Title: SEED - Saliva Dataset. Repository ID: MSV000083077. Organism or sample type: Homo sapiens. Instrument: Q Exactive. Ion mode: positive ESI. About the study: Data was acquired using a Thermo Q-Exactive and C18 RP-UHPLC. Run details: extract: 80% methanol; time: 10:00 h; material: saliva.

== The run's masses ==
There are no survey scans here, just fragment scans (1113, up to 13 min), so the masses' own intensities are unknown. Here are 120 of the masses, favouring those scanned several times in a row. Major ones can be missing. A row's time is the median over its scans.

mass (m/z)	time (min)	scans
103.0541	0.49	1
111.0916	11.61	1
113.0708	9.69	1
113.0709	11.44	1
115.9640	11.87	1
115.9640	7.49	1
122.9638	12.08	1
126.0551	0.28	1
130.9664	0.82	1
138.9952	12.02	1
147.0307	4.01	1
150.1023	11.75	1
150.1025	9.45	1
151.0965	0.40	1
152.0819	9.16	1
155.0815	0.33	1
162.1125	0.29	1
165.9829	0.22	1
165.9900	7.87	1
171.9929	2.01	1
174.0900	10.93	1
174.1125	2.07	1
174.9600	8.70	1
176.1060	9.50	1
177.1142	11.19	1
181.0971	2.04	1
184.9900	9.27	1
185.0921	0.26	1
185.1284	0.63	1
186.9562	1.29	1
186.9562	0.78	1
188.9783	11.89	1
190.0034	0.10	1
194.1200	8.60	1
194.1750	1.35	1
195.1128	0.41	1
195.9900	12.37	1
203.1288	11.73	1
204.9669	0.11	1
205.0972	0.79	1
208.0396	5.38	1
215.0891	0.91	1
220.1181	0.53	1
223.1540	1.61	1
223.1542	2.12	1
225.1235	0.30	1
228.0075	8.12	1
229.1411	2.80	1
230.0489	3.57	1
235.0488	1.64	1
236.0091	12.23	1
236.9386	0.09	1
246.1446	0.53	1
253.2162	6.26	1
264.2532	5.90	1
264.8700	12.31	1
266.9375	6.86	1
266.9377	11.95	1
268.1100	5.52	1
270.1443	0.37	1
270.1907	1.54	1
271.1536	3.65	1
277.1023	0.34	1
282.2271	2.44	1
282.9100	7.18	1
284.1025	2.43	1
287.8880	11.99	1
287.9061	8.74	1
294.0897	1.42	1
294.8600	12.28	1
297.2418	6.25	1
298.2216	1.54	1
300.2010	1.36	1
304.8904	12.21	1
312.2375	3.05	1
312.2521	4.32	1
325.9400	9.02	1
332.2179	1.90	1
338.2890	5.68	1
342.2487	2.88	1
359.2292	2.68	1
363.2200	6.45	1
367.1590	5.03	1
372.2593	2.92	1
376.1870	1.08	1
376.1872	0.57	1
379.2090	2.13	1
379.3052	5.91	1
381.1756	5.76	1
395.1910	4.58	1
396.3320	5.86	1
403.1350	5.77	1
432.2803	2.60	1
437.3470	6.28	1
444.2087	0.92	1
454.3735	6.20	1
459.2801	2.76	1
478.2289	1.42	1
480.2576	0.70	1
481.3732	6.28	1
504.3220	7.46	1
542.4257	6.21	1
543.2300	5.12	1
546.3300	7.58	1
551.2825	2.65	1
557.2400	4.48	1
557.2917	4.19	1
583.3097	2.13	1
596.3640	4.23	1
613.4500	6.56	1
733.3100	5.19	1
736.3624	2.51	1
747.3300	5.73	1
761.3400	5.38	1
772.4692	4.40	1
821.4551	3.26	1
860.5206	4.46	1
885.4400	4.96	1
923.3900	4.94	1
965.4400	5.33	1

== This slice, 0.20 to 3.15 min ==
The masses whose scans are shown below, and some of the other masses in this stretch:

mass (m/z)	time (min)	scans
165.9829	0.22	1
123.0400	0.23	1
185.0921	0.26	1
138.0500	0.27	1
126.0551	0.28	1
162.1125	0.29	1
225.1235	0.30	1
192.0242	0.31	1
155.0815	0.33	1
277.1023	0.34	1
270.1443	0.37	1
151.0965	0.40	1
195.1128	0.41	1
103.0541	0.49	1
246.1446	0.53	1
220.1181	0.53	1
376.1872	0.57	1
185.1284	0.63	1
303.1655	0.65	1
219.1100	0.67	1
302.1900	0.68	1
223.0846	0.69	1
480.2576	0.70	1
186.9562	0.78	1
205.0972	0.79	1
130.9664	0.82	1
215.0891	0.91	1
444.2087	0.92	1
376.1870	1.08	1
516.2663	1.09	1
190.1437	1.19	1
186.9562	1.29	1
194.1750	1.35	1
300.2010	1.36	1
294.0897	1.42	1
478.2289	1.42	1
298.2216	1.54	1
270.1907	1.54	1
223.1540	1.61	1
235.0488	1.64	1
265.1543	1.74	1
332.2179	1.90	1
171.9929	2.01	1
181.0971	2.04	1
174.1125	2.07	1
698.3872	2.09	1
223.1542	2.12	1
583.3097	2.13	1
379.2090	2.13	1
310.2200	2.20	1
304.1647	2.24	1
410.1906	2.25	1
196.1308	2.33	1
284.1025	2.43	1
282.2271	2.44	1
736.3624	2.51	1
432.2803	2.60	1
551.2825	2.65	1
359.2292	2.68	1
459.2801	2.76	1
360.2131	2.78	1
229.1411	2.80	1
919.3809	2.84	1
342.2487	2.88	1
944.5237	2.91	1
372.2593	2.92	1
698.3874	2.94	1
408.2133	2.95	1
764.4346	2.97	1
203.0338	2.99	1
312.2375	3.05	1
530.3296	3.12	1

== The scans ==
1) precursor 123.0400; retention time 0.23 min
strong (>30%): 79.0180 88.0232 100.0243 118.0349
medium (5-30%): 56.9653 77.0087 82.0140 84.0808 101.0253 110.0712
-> Probably not a sample metabolite as such: magnesium adduct ion, MgC4H7N2O+. This scan alone may not settle the call.

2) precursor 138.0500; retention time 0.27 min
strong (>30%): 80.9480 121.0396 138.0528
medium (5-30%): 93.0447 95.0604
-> Formula: undetermined. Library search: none.

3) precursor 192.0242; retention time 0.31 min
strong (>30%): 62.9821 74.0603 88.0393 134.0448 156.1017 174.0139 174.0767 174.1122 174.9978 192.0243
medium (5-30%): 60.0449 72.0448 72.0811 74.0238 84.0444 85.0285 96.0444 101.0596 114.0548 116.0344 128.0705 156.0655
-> Mass differences fit NH3 to 174.9978, H2O to 174.0139, C5H7NO3 to 62.9821. Formula: undetermined. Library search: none.

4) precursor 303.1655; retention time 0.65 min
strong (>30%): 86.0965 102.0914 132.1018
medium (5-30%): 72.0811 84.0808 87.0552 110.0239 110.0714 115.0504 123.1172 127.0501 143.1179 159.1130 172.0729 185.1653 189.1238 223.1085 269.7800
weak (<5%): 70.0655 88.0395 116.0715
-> Low-mass fragments fit 159.1130 C7H15N2O2+, 143.1179 C7H15N2O+, 132.1018 C6H14NO2+, 127.0501 C5H7N2O2+, 115.0504 C4H7N2O2+, 110.0714 C5H8N3+, 110.0239 C5H4NO2+, 102.0914 C5H12NO+, 87.0552 C3H7N2O+, 86.0965 C5H12N+, 84.0808 C5H10N+, 72.0811 C4H10N+. Commonly read as 86.0965 (leucine or isoleucine immonium), though other structures fit. Formula: undetermined. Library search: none.

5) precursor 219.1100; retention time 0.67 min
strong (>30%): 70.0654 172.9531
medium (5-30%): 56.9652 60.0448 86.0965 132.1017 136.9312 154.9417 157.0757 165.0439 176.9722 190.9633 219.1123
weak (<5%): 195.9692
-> Likely formula C10H16N2O2 ([M+Na]+, ion C10H16N2NaO2+). Another ion of the same compound would help confirm this.
Annotated peaks: 219.1123 C10H16N2NaO2+ (precursor); 132.1017 C6H14NO2+ (C4H2NNa lost); 86.0965 C5H12N+; 70.0654 C4H8N+; 60.0448 C2H6NO+

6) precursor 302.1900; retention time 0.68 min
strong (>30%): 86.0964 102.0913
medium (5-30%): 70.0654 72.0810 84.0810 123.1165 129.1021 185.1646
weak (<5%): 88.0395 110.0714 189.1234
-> Low-mass fragments fit 129.1021 C6H13N2O+, 123.1165 C9H15+, 102.0913 C5H12NO+, 86.0964 C5H12N+, 84.0810 C5H10N+, 72.0810 C4H10N+, 70.0654 C4H8N+. Commonly read as 86.0964 (leucine or isoleucine immonium), though other structures fit. Tentative formulas, best first: C14H28N3O2S+ 0.11. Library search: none.

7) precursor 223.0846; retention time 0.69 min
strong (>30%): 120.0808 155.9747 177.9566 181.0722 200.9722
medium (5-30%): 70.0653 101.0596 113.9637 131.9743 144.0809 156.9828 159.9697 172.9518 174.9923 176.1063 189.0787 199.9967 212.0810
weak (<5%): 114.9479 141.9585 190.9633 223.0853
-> Best ion formula, uncertain: C9H16KN2O2+. Another ion of the same compound would help confirm this. Much of the strong signal is not assigned to this ion.

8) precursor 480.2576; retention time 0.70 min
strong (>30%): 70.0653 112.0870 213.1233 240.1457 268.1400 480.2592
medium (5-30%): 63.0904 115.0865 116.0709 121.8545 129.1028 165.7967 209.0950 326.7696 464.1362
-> Low-mass fragments fit 129.1028 C6H13N2O+, 116.0709 C5H10NO2+, 115.0865 C5H11N2O+, 112.0870 C5H10N3+, 70.0653 C4H8N+. Commonly read as 70.0653 (proline immonium), though other structures fit. Formula: undetermined. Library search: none.

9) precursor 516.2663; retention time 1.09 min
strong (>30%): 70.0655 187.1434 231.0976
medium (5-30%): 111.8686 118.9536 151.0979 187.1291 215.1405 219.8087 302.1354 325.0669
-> Best ion formula, uncertain: C22H38N5O9+. Another ion of the same compound would help confirm this.
Annotated peaks: 302.1354 C12H20N3O6+; 231.0976 C9H15N2O5+; 187.1434 C9H19N2O2+; 151.0979 C7H11N4+; 70.0655 C4H8N+

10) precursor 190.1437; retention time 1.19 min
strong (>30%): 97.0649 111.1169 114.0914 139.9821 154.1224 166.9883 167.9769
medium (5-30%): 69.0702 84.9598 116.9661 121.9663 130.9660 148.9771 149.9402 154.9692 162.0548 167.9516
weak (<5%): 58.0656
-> Best ion formula, uncertain: C9H20NO3+.
Annotated peaks: 154.1224 C9H16NO+ (2 H2O lost); 114.0914 C6H12NO+ (C3H8O2 lost); 111.1169 C8H15+ (CH5NO3 lost); 97.0649 C6H9O+; 69.0702 C5H9+; 58.0656 C3H8N+

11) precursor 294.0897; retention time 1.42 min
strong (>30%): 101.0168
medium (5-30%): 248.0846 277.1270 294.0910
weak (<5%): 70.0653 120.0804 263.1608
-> Mass differences fit CH2O2 to 248.0846. Tentative formulas, best first: C13H16N3O3S+ 0.29. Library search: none.

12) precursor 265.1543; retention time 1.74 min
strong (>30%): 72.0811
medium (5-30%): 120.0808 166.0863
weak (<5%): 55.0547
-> [M+H]+ of C14H20N2O3; probably Valylphenylalanine, CC(C)C(N)C(=O)NC(Cc1ccccc1)C(=O)O or a near isomer.
Annotated peaks: 166.0863 C9H12NO2+ (C5H9NO lost); 120.0808 C8H10N+; 72.0811 C4H10N+; 55.0547 C4H7+

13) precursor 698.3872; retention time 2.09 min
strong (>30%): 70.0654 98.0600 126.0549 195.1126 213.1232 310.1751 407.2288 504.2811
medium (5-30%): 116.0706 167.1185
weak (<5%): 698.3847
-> [M+H]+ of C35H51N7O8; a weak lead is O=C(O)C1CCCN1C(=O)C1CCCN1C(=O)C1CCCN1C(=O)C1CCCN1C(=O)C1CCCN1C(=O)C1CCCN1C(=O)C1CCCN1 or something close to it.
Ranked candidates for C35H51N7O8 [M+H]+: O=C(O)C1CCCN1C(=O)C1CCCN1C(=O)C1CCCN1C(=O)C1CCCN1C(=O)C1CCCN1C(=O)C1CCCN1C(=O)C1CCCN1, p=0.42; other, p=0.58
Annotated peaks: 698.3847 C35H52N7O8+ (precursor); 504.2811 C25H38N5O6+; 407.2288 C20H31N4O5+; 213.1232 C10H17N2O3+; 195.1126 C10H15N2O2+; 167.1185 C9H15N2O+; 126.0549 C6H8NO2+; 116.0706 C5H10NO2+; 98.0600 C5H8NO+; 70.0654 C4H8N+

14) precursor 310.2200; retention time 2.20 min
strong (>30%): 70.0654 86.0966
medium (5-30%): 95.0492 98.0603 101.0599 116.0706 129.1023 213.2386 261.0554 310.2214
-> Low-mass fragments fit 129.1023 C6H13N2O+, 101.0599 C5H9O2+, 98.0603 C5H8NO+, 95.0492 C6H7O+, 86.0966 C5H12N+, 70.0654 C4H8N+. Commonly read as 86.0966 (leucine or isoleucine immonium), 70.0654 (proline immonium), though other structures fit. Tentative formulas, best first: C18H32NOS+ 0.27. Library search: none.

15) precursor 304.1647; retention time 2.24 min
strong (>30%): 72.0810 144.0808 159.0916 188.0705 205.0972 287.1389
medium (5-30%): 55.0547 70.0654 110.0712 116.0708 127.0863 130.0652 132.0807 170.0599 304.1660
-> [M+H]+ of C16H21N3O3; probably Val-trp, CC(C)C(N)C(=O)NC(Cc1c[nH]c2ccccc12)C(=O)O or a near isomer. Class: Carboxylic acids and derivatives.
Annotated peaks: 304.1660 C16H22N3O3+ (precursor); 287.1389 C16H19N2O3+ (NH3 lost); 205.0972 C11H13N2O2+ (C5H9NO lost); 188.0705 C11H10NO2+; 170.0599 C11H8NO+; 159.0916 C10H11N2+; 144.0808 C10H10N+; 132.0807 C9H10N+; 130.0652 C9H8N+; 127.0863 C6H11N2O+; 116.0708 C5H10NO2+; 110.0712 C5H8N3+; 72.0810 C4H10N+; 70.0654 C4H8N+; 55.0547 C4H7+

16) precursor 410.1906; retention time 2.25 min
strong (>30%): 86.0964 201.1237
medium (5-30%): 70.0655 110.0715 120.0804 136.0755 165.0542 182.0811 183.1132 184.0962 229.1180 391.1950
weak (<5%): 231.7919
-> [M+H]+ of C19H27N3O7; a weak lead is Asp-Ile-Tyr, CCC(C)C(NC(=O)C(N)CC(=O)O)C(=O)NC(Cc1ccc(O)cc1)C(=O)O or something close to it.
Ranked candidates for C19H27N3O7 [M+H]+: Asp-Ile-Tyr, CCC(C)C(NC(=O)C(N)CC(=O)O)C(=O)NC(Cc1ccc(O)cc1)C(=O)O, p=0.32; Asp-Leu-Tyr, CC(C)CC(NC(=O)C(N)CC(=O)O)C(=O)NC(Cc1ccc(O)cc1)C(=O)O, p=0.08; other, p=0.60
Annotated peaks: 229.1180 C10H17N2O4+; 201.1237 C9H17N2O3+; 184.0962 C9H14NO3+; 183.1132 C9H15N2O2+; 182.0811 C9H12NO3+; 165.0542 C9H9O3+; 136.0755 C8H10NO+; 120.0804 C8H10N+; 110.0715 C5H8N3+; 86.0964 C5H12N+; 70.0655 C4H8N+

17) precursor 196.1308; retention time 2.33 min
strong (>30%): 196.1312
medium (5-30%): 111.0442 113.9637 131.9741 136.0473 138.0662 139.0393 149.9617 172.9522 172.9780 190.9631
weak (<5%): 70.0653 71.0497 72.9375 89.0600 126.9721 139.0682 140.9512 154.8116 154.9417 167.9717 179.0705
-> The ion is C9H19NNaO2+. Another ion of the same compound would help confirm this.

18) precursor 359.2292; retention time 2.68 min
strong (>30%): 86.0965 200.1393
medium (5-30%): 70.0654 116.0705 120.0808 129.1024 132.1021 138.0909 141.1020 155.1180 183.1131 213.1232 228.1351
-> [M+H]+ of C16H30N4O5; a weak lead is Asn-Leu-Ile, CCC(C)C(NC(=O)C(CC(C)C)NC(=O)C(N)CC(N)=O)C(=O)O or something close to it.
Annotated peaks: 228.1351 C10H18N3O3+; 213.1232 C10H17N2O3+; 200.1393 C9H18N3O2+; 183.1131 C9H15N2O2+; 155.1180 C8H15N2O+; 141.1020 C7H13N2O+; 138.0909 C8H12NO+; 132.1021 C6H14NO2+; 129.1024 C6H13N2O+; 120.0808 C8H10N+; 116.0705 C5H10NO2+; 86.0965 C5H12N+; 70.0654 C4H8N+

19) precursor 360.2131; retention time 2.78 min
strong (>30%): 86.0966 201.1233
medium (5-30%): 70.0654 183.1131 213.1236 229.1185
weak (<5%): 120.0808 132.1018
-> Likely formula C16H29N3O6 ([M+H]+, ion C16H30N3O6+).
Ranked candidates for C16H29N3O6 [M+H]+: Asp-Ile-Ile, CCC(C)C(NC(=O)C(NC(=O)C(N)CC(=O)O)C(C)CC)C(=O)O, p=0.11; Asp-Leu-Ile, CCC(C)C(NC(=O)C(CC(C)C)NC(=O)C(N)CC(=O)O)C(=O)O, p=0.08; Asp-Leu-Leu, CC(C)CC(NC(=O)C(CC(C)C)NC(=O)C(N)CC(=O)O)C(=O)O, p=0.07; Asp-Ile-Leu, CCC(C)C(NC(=O)C(N)CC(=O)O)C(=O)NC(CC(C)C)C(=O)O, p=0.07; other, p=0.67
Annotated peaks: 229.1185 C10H17N2O4+; 213.1236 C10H17N2O3+; 201.1233 C9H17N2O3+; 183.1131 C9H15N2O2+; 132.1018 C6H14NO2+; 120.0808 C8H10N+; 86.0966 C5H12N+; 70.0654 C4H8N+

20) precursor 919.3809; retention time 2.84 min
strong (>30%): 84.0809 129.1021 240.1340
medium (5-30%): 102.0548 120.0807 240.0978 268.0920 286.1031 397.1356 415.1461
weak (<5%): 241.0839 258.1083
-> Best ion formula, uncertain: C37H60N8O17P+.
Annotated peaks: 129.1021 C6H13N2O+; 120.0807 C8H10N+; 102.0548 C4H8NO2+; 84.0809 C5H10N+

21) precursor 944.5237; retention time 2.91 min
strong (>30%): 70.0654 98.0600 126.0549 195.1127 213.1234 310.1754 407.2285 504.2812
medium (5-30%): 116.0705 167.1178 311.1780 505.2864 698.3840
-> Low-mass fragments fit 167.1178 C9H15N2O+, 126.0549 C6H8NO2+, 116.0705 C5H10NO2+, 98.0600 C5H8NO+, 70.0654 C4H8N+. Commonly read as 70.0654 (proline immonium), though other structures fit. Formula: undetermined. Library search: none.

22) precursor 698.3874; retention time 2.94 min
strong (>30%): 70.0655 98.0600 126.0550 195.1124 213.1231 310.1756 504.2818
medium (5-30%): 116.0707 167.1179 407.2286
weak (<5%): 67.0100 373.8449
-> [M+H]+ of C35H51N7O8; a weak lead is O=C(O)C1CCCN1C(=O)C1CCCN1C(=O)C1CCCN1C(=O)C1CCCN1C(=O)C1CCCN1C(=O)C1CCCN1C(=O)C1CCCN1 or something close to it. Class: Carboxylic acids and derivatives.
Ranked candidates for C35H51N7O8 [M+H]+: O=C(O)C1CCCN1C(=O)C1CCCN1C(=O)C1CCCN1C(=O)C1CCCN1C(=O)C1CCCN1C(=O)C1CCCN1C(=O)C1CCCN1, p=0.42; other, p=0.58
Annotated peaks: 504.2818 C25H38N5O6+; 407.2286 C20H31N4O5+; 310.1756 C15H24N3O4+; 213.1231 C10H17N2O3+; 195.1124 C10H15N2O2+; 167.1179 C9H15N2O+; 126.0550 C6H8NO2+; 116.0707 C5H10NO2+; 98.0600 C5H8NO+; 70.0655 C4H8N+

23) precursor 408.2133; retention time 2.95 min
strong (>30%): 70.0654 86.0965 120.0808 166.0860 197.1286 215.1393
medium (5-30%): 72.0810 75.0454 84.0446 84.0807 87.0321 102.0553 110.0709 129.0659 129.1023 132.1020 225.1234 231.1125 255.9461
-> [M+H]+ of C20H29N3O6; a weak lead is Glu-Ile-Phe, CCC(C)C(NC(=O)C(N)CCC(=O)O)C(=O)NC(Cc1ccccc1)C(=O)O or something close to it.
Annotated peaks: 231.1125 C13H15N2O2+; 225.1234 C11H17N2O3+; 215.1393 C10H19N2O3+; 197.1286 C10H17N2O2+; 166.0860 C9H12NO2+; 132.1020 C6H14NO2+; 129.1023 C6H13N2O+; 129.0659 C5H9N2O2+; 120.0808 C8H10N+; 110.0709 C5H8N3+; 102.0553 C4H8NO2+; 86.0965 C5H12N+; 84.0807 C5H10N+; 84.0446 C4H6NO+; 72.0810 C4H10N+; 70.0654 C4H8N+

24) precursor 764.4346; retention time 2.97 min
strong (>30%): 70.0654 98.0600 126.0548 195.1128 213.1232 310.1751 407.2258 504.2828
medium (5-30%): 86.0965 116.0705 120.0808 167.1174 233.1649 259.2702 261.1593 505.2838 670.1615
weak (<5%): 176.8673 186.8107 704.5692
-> Best ion formula, uncertain: C40H58N7O8+.
Annotated peaks: 504.2828 C25H38N5O6+; 407.2258 C15H31N6O7+; 261.1593 C15H21N2O2+; 233.1649 C14H21N2O+; 213.1232 C10H17N2O3+; 195.1128 C10H15N2O2+; 167.1174 C9H15N2O+; 126.0548 C6H8NO2+; 120.0808 C8H10N+; 116.0705 C5H10NO2+; 98.0600 C5H8NO+; 86.0965 C5H12N+; 70.0654 C4H8N+

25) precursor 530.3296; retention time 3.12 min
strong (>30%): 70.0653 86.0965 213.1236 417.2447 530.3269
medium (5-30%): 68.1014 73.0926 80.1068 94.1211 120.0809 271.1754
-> Likely formula C23H43N7O7 ([M+H]+, ion C23H44N7O7+). This scan alone may not settle the call.
Annotated peaks: 530.3269 C23H44N7O7+ (precursor); 417.2447 C17H33N6O6+; 271.1754 C10H21N7O2+•; 213.1236 C10H17N2O3+; 120.0809 C8H10N+; 86.0965 C5H12N+; 70.0653 C4H8N+

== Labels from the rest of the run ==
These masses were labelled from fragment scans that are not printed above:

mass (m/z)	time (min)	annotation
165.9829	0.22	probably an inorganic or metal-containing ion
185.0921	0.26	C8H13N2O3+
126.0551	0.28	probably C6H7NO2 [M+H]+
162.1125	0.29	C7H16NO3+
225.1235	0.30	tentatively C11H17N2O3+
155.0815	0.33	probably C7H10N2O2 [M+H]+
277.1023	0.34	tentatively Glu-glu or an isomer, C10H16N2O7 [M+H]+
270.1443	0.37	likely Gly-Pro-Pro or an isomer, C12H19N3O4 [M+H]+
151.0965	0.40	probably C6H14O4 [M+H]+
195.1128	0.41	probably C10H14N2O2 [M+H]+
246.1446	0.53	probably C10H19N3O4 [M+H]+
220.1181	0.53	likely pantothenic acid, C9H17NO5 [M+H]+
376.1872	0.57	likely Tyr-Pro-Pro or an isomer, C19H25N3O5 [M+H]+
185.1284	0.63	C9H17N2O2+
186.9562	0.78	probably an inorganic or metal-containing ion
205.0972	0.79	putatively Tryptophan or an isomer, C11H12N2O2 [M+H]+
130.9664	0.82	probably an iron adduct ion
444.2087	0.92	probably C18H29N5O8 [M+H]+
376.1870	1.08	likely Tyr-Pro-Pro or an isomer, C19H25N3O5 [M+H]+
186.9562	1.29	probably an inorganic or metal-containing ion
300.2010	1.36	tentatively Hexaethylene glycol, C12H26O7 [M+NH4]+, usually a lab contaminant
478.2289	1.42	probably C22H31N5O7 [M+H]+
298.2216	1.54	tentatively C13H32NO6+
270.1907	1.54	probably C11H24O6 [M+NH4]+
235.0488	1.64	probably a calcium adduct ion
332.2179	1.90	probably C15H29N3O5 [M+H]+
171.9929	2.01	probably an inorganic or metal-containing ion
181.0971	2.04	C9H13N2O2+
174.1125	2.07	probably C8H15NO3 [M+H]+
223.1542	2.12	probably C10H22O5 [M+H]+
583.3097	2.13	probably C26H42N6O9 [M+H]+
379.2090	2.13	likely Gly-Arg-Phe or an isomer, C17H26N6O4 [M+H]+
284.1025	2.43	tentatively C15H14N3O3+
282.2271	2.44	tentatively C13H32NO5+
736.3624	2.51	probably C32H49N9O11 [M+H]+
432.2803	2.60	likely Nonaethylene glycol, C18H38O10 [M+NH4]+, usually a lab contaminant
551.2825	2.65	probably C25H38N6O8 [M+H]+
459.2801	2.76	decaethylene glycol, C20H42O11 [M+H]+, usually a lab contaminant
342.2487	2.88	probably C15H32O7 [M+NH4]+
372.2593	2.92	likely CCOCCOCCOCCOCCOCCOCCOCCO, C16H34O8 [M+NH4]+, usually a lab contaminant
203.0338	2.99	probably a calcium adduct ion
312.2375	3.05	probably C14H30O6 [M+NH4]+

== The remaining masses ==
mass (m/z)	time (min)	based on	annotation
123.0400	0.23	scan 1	probably a magnesium adduct ion
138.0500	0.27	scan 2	unlabelled
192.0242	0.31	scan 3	unlabelled
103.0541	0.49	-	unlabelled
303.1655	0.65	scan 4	unlabelled
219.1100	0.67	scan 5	probably C10H16N2O2 [M+Na]+
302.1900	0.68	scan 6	unlabelled
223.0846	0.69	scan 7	tentatively C9H16KN2O2+ (the spectrum may be mixed)
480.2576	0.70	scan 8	unlabelled
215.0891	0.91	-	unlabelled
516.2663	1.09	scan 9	tentatively C22H38N5O9+
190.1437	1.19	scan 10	tentatively C9H20NO3+
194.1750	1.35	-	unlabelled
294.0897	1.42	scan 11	unlabelled
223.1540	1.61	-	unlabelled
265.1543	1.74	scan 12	likely Valylphenylalanine or an isomer, C14H20N2O3 [M+H]+
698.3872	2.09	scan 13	tentatively O=C(O)C1CCCN1C(=O)C1CCCN1C(=O)C1CCCN1C(=O)C1CCCN1C(=O)C1CCCN1C(=O)C1CCCN1C(=O)C1CCCN1 or an isomer, C35H51N7O8 [M+H]+
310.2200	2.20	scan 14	unlabelled
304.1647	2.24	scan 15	likely Val-trp or an isomer, C16H21N3O3 [M+H]+
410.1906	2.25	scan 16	tentatively Asp-Ile-Tyr or an isomer, C19H27N3O7 [M+H]+
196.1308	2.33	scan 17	probably C9H19NNaO2+
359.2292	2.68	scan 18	tentatively Asn-Leu-Ile or an isomer, C16H30N4O5 [M+H]+
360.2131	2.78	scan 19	probably C16H29N3O6 [M+H]+
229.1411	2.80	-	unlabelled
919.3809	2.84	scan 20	tentatively C37H60N8O17P+
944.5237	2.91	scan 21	unlabelled
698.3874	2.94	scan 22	tentatively O=C(O)C1CCCN1C(=O)C1CCCN1C(=O)C1CCCN1C(=O)C1CCCN1C(=O)C1CCCN1C(=O)C1CCCN1C(=O)C1CCCN1 or an isomer, C35H51N7O8 [M+H]+
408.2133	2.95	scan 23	tentatively Glu-Ile-Phe or an isomer, C20H29N3O6 [M+H]+
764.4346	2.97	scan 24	tentatively C40H58N7O8+
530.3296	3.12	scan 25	probably C23H43N7O7 [M+H]+